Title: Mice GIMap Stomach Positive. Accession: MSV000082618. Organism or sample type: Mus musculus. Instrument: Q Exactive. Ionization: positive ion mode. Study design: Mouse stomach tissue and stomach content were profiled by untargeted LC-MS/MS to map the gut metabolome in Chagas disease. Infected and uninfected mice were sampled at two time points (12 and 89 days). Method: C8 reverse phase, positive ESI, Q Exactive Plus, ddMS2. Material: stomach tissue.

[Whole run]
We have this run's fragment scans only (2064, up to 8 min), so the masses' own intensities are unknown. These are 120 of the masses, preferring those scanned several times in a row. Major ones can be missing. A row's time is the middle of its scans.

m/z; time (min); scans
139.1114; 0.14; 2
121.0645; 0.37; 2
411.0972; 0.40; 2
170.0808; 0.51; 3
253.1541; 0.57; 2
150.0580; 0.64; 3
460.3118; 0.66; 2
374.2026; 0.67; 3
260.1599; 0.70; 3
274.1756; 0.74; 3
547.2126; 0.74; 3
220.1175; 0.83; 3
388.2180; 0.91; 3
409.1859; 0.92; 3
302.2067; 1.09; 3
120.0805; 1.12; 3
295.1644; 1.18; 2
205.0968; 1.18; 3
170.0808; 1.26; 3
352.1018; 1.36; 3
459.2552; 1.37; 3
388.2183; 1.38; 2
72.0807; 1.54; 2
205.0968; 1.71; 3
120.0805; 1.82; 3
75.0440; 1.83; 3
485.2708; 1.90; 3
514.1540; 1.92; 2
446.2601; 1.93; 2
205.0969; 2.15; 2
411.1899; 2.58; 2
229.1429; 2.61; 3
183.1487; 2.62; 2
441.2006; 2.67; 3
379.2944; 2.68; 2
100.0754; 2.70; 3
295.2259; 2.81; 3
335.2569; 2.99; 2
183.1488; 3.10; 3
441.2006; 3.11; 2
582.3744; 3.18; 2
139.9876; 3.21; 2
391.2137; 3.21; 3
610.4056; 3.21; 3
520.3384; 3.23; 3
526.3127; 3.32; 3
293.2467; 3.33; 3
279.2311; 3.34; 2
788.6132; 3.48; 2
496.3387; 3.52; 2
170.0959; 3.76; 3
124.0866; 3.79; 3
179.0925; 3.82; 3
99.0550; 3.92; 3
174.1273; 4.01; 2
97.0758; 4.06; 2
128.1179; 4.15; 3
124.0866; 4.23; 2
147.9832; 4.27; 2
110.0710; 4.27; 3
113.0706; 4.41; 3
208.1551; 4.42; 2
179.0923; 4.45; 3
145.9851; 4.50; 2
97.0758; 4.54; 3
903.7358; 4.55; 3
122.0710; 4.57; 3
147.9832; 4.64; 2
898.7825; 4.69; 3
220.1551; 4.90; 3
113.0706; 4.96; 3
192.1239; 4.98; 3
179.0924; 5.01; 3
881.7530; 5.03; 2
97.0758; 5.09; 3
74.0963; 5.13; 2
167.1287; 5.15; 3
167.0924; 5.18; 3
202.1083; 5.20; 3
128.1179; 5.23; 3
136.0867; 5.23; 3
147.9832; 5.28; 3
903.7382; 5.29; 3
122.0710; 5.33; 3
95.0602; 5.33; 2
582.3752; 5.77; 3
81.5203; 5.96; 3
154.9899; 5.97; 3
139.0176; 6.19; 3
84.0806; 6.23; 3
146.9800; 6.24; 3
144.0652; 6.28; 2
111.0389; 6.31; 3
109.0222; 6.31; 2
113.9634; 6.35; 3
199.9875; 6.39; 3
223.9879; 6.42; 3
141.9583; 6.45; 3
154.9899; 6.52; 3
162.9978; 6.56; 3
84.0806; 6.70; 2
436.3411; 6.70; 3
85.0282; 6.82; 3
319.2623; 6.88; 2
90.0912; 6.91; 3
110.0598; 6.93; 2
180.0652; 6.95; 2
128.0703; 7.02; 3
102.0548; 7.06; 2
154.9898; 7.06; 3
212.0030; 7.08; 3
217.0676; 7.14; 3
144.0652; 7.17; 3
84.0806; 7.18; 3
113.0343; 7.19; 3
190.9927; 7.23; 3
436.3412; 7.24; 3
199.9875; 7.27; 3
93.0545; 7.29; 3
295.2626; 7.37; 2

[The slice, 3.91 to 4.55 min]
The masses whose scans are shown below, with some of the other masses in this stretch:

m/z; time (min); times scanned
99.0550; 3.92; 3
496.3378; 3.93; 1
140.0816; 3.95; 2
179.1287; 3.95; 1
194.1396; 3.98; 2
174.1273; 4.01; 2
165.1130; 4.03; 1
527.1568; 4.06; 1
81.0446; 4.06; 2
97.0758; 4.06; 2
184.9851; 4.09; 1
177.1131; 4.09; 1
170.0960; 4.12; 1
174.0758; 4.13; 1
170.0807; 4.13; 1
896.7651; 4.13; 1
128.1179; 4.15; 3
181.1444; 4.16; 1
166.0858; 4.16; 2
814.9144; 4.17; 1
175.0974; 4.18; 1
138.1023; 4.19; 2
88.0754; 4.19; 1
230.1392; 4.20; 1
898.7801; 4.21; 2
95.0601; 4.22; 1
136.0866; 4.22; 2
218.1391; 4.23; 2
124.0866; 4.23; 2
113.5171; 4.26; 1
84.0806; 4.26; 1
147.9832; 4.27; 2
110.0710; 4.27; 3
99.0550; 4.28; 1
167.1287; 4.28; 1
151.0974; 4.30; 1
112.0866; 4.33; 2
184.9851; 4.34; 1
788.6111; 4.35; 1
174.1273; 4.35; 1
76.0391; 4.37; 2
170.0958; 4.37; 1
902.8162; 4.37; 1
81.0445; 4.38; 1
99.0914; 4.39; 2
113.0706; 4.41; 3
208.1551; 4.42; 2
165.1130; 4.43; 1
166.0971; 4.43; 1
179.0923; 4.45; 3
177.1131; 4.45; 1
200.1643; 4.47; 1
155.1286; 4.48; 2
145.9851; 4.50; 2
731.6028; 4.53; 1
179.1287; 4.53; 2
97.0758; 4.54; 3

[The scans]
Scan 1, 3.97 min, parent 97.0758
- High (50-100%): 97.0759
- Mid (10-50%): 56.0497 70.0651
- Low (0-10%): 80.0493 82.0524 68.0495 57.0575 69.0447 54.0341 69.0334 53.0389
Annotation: Composition C5H9N2+; not identified further.
Assigned peaks:
- 54.0341: C3H4N+ loss of C2H5N
- 56.0497: C3H6N+ loss of C2H3N
- 68.0495: C4H6N+ loss of CH3N
- 69.0447: C3H5N2+ loss of C2H4
- 70.0651: C4H8N+ loss of HCN
- 80.0493: C5H6N+ loss of NH3
- 97.0759: C5H9N2+ precursor

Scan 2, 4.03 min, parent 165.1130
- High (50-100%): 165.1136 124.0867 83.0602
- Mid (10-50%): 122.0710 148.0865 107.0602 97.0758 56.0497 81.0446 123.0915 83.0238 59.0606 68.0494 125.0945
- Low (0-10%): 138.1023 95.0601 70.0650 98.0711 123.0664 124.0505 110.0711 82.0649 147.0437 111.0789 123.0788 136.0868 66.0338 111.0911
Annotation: Composition C8H13N4+; not identified further.
Assigned peaks:
- 56.0497: C3H6N+ loss of C5H7N3
- 59.0606: C2H7N2+ loss of C6H6N2
- 66.0338: C4H4N+ loss of C4H9N3
- 68.0494: C4H6N+ loss of C4H7N3
- 70.0650: C4H8N+ loss of C4H5N3
- 81.0446: C4H5N2+ loss of C4H8N2
- 82.0649: C5H8N+ loss of C3H5N3
- 83.0602: C4H7N2+ loss of C4H6N2
- 95.0601: C5H7N2+ loss of C3H6N2
- 97.0758: C5H9N2+ loss of C3H4N2
- 98.0711: C4H8N3+ loss of C4H5N
- 107.0602: C6H7N2+ loss of C2H6N2
- 110.0711: C5H8N3+ loss of C3H5N
- 111.0911: C6H11N2+ loss of C2H2N2
- 122.0710: C6H8N3+ loss of C2H5N
- 123.0664: C5H7N4+ loss of C3H6
- 123.0915: C7H11N2+ loss of CH2N2
- 124.0867: C6H10N3+ loss of C2H3N
- 136.0868: C7H10N3+ loss of CH3N
- 138.1023: C7H12N3+ loss of HCN
- 148.0865: C8H10N3+ loss of NH3
- 165.1136: C8H13N4+ precursor

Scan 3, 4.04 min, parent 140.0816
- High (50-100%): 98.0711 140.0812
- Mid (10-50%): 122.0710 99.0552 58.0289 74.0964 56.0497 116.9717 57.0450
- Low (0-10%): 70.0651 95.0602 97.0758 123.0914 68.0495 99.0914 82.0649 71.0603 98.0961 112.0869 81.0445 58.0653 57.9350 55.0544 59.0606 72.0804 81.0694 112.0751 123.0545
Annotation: Composition C6H10N3O+; not identified further.
Assigned peaks:
- 55.0544: C4H7+ loss of C2H3N3O
- 56.0497: C3H6N+ loss of C3H4N2O
- 57.0450: C2H5N2+ loss of C4H5NO
- 58.0289: C2H4NO+ loss of C4H6N2
- 58.0653: C3H8N+ loss of C3H2N2O
- 59.0606: C2H7N2+ loss of C4H3NO
- 68.0495: C4H6N+ loss of C2H4N2O
- 70.0651: C4H8N+ loss of C2H2N2O
- 71.0603: C3H7N2+ loss of C3H3NO
- 81.0445: C4H5N2+ loss of C2H5NO
- 82.0649: C5H8N+ loss of CH2N2O
- 95.0602: C5H7N2+ loss of CH3NO
- 97.0758: C5H9N2+ loss of HNCO
- 98.0711: C4H8N3+ loss of C2H2O
- 99.0552: C4H7N2O+ loss of C2H3N
- 112.0869: C5H10N3+ loss of CO
- 122.0710: C6H8N3+ loss of H2O
- 140.0812: C6H10N3O+ precursor

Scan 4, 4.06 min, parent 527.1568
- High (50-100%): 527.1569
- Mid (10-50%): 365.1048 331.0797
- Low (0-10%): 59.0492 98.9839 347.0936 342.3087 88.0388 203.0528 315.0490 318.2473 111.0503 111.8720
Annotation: C18H32NaO16+; most likely C18H32O16 as [M+Na]+. No structure assigned.
Assigned peaks:
- 59.0492: C3H7O+
- 203.0528: C6H12NaO6+
- 347.0936: C12H20NaO10+ loss of C6H12O6
- 365.1048: C12H22NaO11+ loss of C6H10O5
- 527.1569: C18H32NaO16+ precursor

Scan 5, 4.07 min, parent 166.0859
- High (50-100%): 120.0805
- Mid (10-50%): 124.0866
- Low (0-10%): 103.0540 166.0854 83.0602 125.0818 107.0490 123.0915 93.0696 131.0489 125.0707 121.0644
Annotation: Level 3: C9H11NO2 | [M+H]+ | Phenylalanine or isomer | OC(=O)C(N)Cc1ccccc1.
Assigned peaks:
- 93.0696: C7H9+ loss of C2H3NO2
- 103.0540: C8H7+ loss of CH5NO2
- 107.0490: C7H7O+ loss of C2H5NO
- 120.0805: C8H10N+ loss of CH2O2
- 131.0489: C9H7O+ loss of H2O + NH3
- 166.0854: C9H12NO2+ precursor

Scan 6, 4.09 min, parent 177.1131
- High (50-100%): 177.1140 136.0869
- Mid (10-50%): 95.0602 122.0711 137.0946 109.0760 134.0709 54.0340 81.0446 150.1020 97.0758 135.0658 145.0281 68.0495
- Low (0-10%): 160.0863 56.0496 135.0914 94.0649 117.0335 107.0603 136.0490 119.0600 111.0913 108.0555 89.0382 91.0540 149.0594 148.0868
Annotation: Composition C9H13N4+; not identified further.
Assigned peaks:
- 54.0340: C3H4N+ loss of C6H9N3
- 56.0496: C3H6N+ loss of C6H7N3
- 68.0495: C4H6N+ loss of C5H7N3
- 81.0446: C4H5N2+ loss of C5H8N2
- 89.0382: C7H5+ loss of C2H8N4
- 91.0540: C7H7+ loss of C2H6N4
- 94.0649: C6H8N+ loss of C3H5N3
- 95.0602: C5H7N2+ loss of C4H6N2
- 97.0758: C5H9N2+ loss of C4H4N2
- 107.0603: C6H7N2+ loss of C3H6N2
- 108.0555: C5H6N3+ loss of C4H7N
- 109.0760: C6H9N2+ loss of C3H4N2
- 111.0913: C6H11N2+ loss of C3H2N2
- 119.0600: C7H7N2+ loss of C2H6N2
- 122.0711: C6H8N3+ loss of C3H5N
- 134.0709: C7H8N3+ loss of C2H5N
- 135.0658: C6H7N4+ loss of C3H6
- 135.0914: C8H11N2+ loss of CH2N2
- 136.0869: C7H10N3+ loss of C2H3N
- 137.0946: C7H11N3+•
- 148.0868: C8H10N3+ loss of CH3N
- 150.1020: C8H12N3+ loss of HCN
- 160.0863: C9H10N3+ loss of NH3
- 177.1140: C9H13N4+ precursor

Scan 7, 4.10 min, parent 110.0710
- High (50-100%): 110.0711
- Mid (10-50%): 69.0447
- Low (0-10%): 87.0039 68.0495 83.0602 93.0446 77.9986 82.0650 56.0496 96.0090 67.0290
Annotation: Composition C5H8N3+; not identified further.
Assigned peaks:
- 56.0496: C3H6N+ loss of C2H2N2
- 67.0290: C3H3N2+ loss of C2H5N
- 68.0495: C4H6N+ loss of CH2N2
- 69.0447: C3H5N2+ loss of C2H3N
- 83.0602: C4H7N2+ loss of HCN
- 93.0446: C5H5N2+ loss of NH3
- 110.0711: C5H8N3+ precursor

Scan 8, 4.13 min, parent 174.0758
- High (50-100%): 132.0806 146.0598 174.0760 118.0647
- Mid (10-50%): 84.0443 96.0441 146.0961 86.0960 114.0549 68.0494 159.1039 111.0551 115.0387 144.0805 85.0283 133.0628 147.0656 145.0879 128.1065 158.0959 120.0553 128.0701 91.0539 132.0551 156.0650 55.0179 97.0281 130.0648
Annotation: Composition C7H12NO4+; not identified further.

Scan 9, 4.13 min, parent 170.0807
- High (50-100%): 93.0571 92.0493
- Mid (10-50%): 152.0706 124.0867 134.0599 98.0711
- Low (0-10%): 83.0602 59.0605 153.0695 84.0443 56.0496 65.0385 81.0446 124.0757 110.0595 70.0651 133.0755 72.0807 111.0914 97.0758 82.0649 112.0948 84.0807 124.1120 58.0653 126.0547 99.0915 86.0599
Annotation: Ion formula probably C8H12NO3+.
Assigned peaks:
- 56.0496: C3H6N+ loss of C5H6O3
- 65.0385: C5H5+ loss of C3H7NO3
- 84.0443: C4H6NO+ loss of C4H6O2
- 92.0493: C6H6N+ loss of C2H6O3
- 93.0571: C6H7N+•
- 110.0595: C6H8NO+ loss of C2H4O2
- 124.0757: C7H10NO+ loss of CH2O2
- 134.0599: C8H8NO+ loss of 2 H2O
- 152.0706: C8H10NO2+ loss of H2O

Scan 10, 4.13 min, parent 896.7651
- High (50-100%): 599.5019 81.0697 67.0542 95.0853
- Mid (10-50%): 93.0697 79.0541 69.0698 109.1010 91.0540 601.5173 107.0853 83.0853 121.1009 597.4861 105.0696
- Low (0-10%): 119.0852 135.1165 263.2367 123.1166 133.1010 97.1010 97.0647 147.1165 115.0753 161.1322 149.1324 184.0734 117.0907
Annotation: triacylglycerol; TG 54:6; C57H98O6; [M+NH4]+.
Assigned peaks:
- 67.0542: C5H7+
- 69.0698: C5H9+
- 79.0541: C6H7+
- 81.0697: C6H9+
- 83.0853: C6H11+
- 91.0540: C7H7+
- 93.0697: C7H9+
- 95.0853: C7H11+
- 97.0647: C6H9O+
- 97.1010: C7H13+
- 105.0696: C8H9+
- 107.0853: C8H11+
- 109.1010: C8H13+
- 119.0852: C9H11+
- 121.1009: C9H13+
- 123.1166: C9H15+
- 133.1010: C10H13+
- 135.1165: C10H15+
- 147.1165: C11H15+
- 263.2367: C18H31O+
- 597.4861: C39H65O4+
- 599.5019: C39H67O4+
- 601.5173: C39H69O4+

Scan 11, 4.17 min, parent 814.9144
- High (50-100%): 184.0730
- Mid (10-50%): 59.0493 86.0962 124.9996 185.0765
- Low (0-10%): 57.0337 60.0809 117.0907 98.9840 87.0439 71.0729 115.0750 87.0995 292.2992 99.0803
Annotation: Low-mass fragments fit 86.0962 C5H12N+, 60.0809 C3H10N+, 59.0493 C3H7O+, 57.0337 C3H5O+.

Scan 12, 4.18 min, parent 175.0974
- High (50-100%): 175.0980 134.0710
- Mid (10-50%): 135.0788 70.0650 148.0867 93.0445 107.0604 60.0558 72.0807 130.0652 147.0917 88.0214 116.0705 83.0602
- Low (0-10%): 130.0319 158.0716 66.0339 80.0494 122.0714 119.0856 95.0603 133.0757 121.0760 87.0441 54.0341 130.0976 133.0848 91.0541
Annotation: Composition C9H11N4+; not identified further.
Assigned peaks:
- 54.0341: C3H4N+ loss of C6H7N3
- 66.0339: C4H4N+ loss of C5H7N3
- 70.0650: C4H8N+ loss of C5H3N3
- 80.0494: C5H6N+ loss of C4H5N3
- 83.0602: C4H7N2+ loss of C5H4N2
- 91.0541: C7H7+ loss of C2H4N4
- 93.0445: C5H5N2+ loss of C4H6N2
- 95.0603: C5H7N2+ loss of C4H4N2
- 107.0604: C6H7N2+ loss of C3H4N2
- 121.0760: C7H9N2+ loss of C2H2N2
- 122.0714: C6H8N3+ loss of C3H3N
- 133.0757: C8H9N2+ loss of CH2N2
- 134.0710: C7H8N3+ loss of C2H3N
- 135.0788: C7H9N3+•
- 148.0867: C8H10N3+ loss of HCN
- 158.0716: C9H8N3+ loss of NH3
- 175.0980: C9H11N4+ precursor

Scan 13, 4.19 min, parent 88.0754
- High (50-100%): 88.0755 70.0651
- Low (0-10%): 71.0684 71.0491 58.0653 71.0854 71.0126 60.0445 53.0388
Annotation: C4H10NO+; most likely C4H9NO as [M+H]+. No structure assigned.
Chance of each structure for C4H9NO [M+H]+:
- 2-(1-Aziridinyl)ethanol, OCCN1CC1 (0.09)
- pyrrolidin-3-ol, OC1CCNC1 (0.04)
- none of these (0.87)
Assigned peaks:
- 53.0388: C4H5+ loss of H2O + NH3
- 58.0653: C3H8N+ loss of CH2O
- 60.0445: C2H6NO+ loss of C2H4
- 70.0651: C4H8N+ loss of H2O
- 71.0491: C4H7O+ loss of NH3
- 88.0755: C4H10NO+ precursor

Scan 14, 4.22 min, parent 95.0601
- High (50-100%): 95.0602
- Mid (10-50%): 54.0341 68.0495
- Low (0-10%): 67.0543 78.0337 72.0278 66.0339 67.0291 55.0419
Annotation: Composition C5H7N2+; not identified further.
Assigned peaks:
- 54.0341: C3H4N+ loss of C2H3N
- 68.0495: C4H6N+ loss of HCN
- 78.0337: C5H4N+ loss of NH3
- 95.0602: C5H7N2+ precursor

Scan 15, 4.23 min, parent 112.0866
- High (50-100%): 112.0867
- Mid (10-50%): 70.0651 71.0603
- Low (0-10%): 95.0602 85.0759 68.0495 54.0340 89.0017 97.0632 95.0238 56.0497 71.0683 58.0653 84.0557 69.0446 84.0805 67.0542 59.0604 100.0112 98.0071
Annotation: Composition C5H10N3+; not identified further.
Assigned peaks:
- 54.0340: C3H4N+ loss of C2H6N2
- 56.0497: C3H6N+ loss of C2H4N2
- 58.0653: C3H8N+ loss of C2H2N2
- 68.0495: C4H6N+ loss of CH4N2
- 69.0446: C3H5N2+ loss of C2H5N
- 70.0651: C4H8N+ loss of CH2N2
- 71.0603: C3H7N2+ loss of C2H3N
- 84.0557: C3H6N3+ loss of C2H4
- 85.0759: C4H9N2+ loss of HCN
- 95.0602: C5H7N2+ loss of NH3
- 112.0867: C5H10N3+ precursor

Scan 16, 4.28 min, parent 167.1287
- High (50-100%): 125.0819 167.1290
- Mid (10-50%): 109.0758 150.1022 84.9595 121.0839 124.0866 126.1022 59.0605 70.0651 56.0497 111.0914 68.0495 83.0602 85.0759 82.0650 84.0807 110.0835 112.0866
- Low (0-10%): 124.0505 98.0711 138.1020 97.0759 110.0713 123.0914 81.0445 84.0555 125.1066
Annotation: Composition C8H15N4+; not identified further.
Assigned peaks:
- 56.0497: C3H6N+ loss of C5H9N3
- 59.0605: C2H7N2+ loss of C6H8N2
- 68.0495: C4H6N+ loss of C4H9N3
- 70.0651: C4H8N+ loss of C4H7N3
- 81.0445: C4H5N2+ loss of C4H10N2
- 82.0650: C5H8N+ loss of C3H7N3
- 83.0602: C4H7N2+ loss of C4H8N2
- 84.0555: C3H6N3+ loss of C5H9N
- 84.0807: C5H10N+ loss of C3H5N3
- 85.0759: C4H9N2+ loss of C4H6N2
- 97.0759: C5H9N2+ loss of C3H6N2
- 98.0711: C4H8N3+ loss of C4H7N
- 109.0758: C6H9N2+ loss of C2H6N2
- 110.0713: C5H8N3+ loss of C3H7N
- 111.0914: C6H11N2+ loss of C2H4N2
- 112.0866: C5H10N3+ loss of C3H5N
- 124.0866: C6H10N3+ loss of C2H5N
- 125.0819: C5H9N4+ loss of C3H6
- 125.1066: C7H13N2+ loss of CH2N2
- 126.1022: C6H12N3+ loss of C2H3N
- 138.1020: C7H12N3+ loss of CH3N
- 150.1022: C8H12N3+ loss of NH3
- 167.1290: C8H15N4+ precursor

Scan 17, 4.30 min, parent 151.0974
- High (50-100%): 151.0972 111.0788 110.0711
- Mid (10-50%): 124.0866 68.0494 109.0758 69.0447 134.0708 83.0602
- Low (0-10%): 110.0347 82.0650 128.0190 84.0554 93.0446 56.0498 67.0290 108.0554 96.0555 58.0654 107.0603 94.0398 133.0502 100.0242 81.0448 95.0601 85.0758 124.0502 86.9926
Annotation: Composition C7H11N4+; not identified further.
Assigned peaks:
- 56.0498: C3H6N+ loss of C4H5N3
- 58.0654: C3H8N+ loss of C4H3N3
- 67.0290: C3H3N2+ loss of C4H8N2
- 68.0494: C4H6N+ loss of C3H5N3
- 69.0447: C3H5N2+ loss of C4H6N2
- 82.0650: C5H8N+ loss of C2H3N3
- 83.0602: C4H7N2+ loss of C3H4N2
- 84.0554: C3H6N3+ loss of C4H5N
- 93.0446: C5H5N2+ loss of C2H6N2
- 96.0555: C4H6N3+ loss of C3H5N
- 108.0554: C5H6N3+ loss of C2H5N
- 109.0758: C6H9N2+ loss of CH2N2
- 110.0711: C5H8N3+ loss of C2H3N
- 124.0866: C6H10N3+ loss of HCN
- 134.0708: C7H8N3+ loss of NH3
- 151.0972: C7H11N4+ precursor

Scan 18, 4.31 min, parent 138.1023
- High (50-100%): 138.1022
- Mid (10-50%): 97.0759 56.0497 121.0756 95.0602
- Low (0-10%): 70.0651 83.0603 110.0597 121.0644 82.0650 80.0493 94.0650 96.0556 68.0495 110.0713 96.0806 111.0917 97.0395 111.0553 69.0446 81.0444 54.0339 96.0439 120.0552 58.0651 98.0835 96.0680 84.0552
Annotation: Composition C7H12N3+; not identified further.
Assigned peaks:
- 54.0339: C3H4N+ loss of C4H8N2
- 56.0497: C3H6N+ loss of C4H6N2
- 58.0651: C3H8N+ loss of C4H4N2
- 68.0495: C4H6N+ loss of C3H6N2
- 69.0446: C3H5N2+ loss of C4H7N
- 70.0651: C4H8N+ loss of C3H4N2
- 80.0493: C5H6N+ loss of C2H6N2
- 81.0444: C4H5N2+ loss of C3H7N
- 82.0650: C5H8N+ loss of C2H4N2
- 83.0603: C4H7N2+ loss of C3H5N
- 84.0552: C3H6N3+ loss of C4H6
- 94.0650: C6H8N+ loss of CH4N2
- 95.0602: C5H7N2+ loss of C2H5N
- 96.0556: C4H6N3+ loss of C3H6
- 96.0806: C6H10N+ loss of CH2N2
- 97.0759: C5H9N2+ loss of C2H3N
- 110.0713: C5H8N3+ loss of C2H4
- 111.0917: C6H11N2+ loss of HCN
- 121.0756: C7H9N2+ loss of NH3
- 138.1022: C7H12N3+ precursor

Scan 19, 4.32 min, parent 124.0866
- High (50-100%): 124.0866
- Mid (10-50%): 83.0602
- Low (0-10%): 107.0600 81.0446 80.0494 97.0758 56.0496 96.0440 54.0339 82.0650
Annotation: Composition C6H10N3+; not identified further.
Assigned peaks:
- 54.0339: C3H4N+ loss of C3H6N2
- 56.0496: C3H6N+ loss of C3H4N2
- 80.0494: C5H6N+ loss of CH4N2
- 81.0446: C4H5N2+ loss of C2H5N
- 82.0650: C5H8N+ loss of CH2N2
- 83.0602: C4H7N2+ loss of C2H3N
- 97.0758: C5H9N2+ loss of HCN
- 107.0600: C6H7N2+ loss of NH3
- 124.0866: C6H10N3+ precursor

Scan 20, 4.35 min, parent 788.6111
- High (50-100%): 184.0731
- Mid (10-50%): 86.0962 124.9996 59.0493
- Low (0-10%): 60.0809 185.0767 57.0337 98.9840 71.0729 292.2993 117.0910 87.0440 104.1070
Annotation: [M+H]+ of PC 36:1, C44H86NO8P (rule-based lipid annotation).
Assigned peaks:
- 59.0493: C3H7O+
- 60.0809: C3H10N+
- 86.0962: C5H12N+
- 124.9996: C2H6O4P+
- 184.0731: C5H15NO4P+

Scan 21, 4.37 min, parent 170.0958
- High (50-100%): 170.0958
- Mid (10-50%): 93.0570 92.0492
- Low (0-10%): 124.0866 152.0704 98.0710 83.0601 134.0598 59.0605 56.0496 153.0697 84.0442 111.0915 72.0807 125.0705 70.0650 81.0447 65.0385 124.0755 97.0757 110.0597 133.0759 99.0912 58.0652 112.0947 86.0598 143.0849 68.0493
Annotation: Composition C12H12N+; not identified further. Class: Benzene and substituted derivatives.
Assigned peaks:
- 56.0496: C3H6N+ loss of C9H6
- 65.0385: C5H5+ loss of C7H7N
- 70.0650: C4H8N+ loss of C8H4
- 92.0492: C6H6N+ loss of C6H6
- 93.0570: C6H7N+•
- 153.0697: C12H9+ loss of NH3
- 170.0958: C12H12N+ precursor

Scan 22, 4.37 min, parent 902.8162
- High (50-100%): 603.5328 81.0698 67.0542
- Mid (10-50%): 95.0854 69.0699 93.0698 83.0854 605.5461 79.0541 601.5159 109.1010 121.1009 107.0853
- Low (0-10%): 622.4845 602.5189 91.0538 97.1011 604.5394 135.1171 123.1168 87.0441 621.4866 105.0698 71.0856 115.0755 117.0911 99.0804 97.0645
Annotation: Level 3: TG 54:3 | C57H104O6 | [M+NH4]+.
Assigned peaks:
- 67.0542: C5H7+
- 69.0699: C5H9+
- 71.0856: C5H11+
- 79.0541: C6H7+
- 81.0698: C6H9+
- 83.0854: C6H11+
- 87.0441: C4H7O2+
- 91.0538: C7H7+
- 93.0698: C7H9+
- 95.0854: C7H11+
- 97.0645: C6H9O+
- 97.1011: C7H13+
- 99.0804: C6H11O+
- 105.0698: C8H9+
- 107.0853: C8H11+
- 109.1010: C8H13+
- 115.0755: C6H11O2+
- 117.0911: C6H13O2+
- 121.1009: C9H13+
- 123.1168: C9H15+
- 135.1171: C10H15+
- 601.5159: C39H69O4+
- 603.5328: C39H71O4+

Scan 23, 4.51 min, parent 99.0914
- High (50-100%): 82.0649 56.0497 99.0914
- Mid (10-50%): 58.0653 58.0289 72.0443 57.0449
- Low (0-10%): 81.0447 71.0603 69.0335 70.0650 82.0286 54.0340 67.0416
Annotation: Composition C5H11N2+; not identified further.
Assigned peaks:
- 56.0497: C3H6N+ loss of C2H5N
- 57.0449: C2H5N2+ loss of C3H6
- 58.0653: C3H8N+ loss of C2H3N
- 71.0603: C3H7N2+ loss of C2H4
- 82.0649: C5H8N+ loss of NH3
- 99.0914: C5H11N2+ precursor

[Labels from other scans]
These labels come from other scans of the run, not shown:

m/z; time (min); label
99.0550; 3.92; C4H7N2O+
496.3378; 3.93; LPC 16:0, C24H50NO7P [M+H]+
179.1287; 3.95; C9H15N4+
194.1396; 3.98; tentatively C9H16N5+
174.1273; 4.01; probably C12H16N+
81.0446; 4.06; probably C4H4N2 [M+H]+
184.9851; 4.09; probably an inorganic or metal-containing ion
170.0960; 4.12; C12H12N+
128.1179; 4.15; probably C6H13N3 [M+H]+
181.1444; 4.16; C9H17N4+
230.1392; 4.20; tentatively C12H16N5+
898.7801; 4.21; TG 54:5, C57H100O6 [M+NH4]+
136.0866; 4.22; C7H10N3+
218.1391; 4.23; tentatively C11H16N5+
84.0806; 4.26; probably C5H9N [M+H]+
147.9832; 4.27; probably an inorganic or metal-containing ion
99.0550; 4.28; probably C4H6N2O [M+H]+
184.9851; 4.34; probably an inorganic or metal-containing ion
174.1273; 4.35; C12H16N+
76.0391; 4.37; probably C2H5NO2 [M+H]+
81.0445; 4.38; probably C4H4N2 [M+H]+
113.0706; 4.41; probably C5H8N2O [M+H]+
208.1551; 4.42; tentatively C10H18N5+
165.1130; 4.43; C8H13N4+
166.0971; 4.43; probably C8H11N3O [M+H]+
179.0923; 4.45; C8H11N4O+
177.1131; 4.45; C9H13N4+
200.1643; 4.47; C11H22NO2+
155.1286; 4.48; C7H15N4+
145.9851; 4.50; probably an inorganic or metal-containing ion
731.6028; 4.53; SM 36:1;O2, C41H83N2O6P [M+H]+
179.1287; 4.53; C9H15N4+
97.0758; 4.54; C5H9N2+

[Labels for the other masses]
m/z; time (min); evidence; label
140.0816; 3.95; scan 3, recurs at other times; C6H10N3O+ (perhaps background, or a peak's tail)
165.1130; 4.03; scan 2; C8H13N4+
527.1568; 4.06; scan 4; probably C18H32O16 [M+Na]+
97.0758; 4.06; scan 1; C5H9N2+
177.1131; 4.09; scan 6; C9H13N4+
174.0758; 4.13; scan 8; probably C7H12NO4+
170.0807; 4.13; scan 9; tentatively C8H12NO3+
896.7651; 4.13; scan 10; TG 54:6, C57H98O6 [M+NH4]+
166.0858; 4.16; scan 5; tentatively Phenylalanine or an isomer, C9H11NO2 [M+H]+
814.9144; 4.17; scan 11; no label
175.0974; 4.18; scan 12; C9H11N4+
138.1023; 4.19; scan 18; C7H12N3+
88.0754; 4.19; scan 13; probably C4H9NO [M+H]+
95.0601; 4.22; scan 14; C5H7N2+
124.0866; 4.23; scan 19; C6H10N3+
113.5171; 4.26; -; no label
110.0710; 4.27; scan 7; C5H8N3+
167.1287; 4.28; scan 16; C8H15N4+
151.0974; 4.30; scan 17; C7H11N4+
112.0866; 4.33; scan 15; C5H10N3+
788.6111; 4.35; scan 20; PC 36:1, C44H86NO8P [M+H]+
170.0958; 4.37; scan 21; C12H12N+
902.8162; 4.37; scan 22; TG 54:3, C57H104O6 [M+NH4]+
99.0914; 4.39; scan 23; C5H11N2+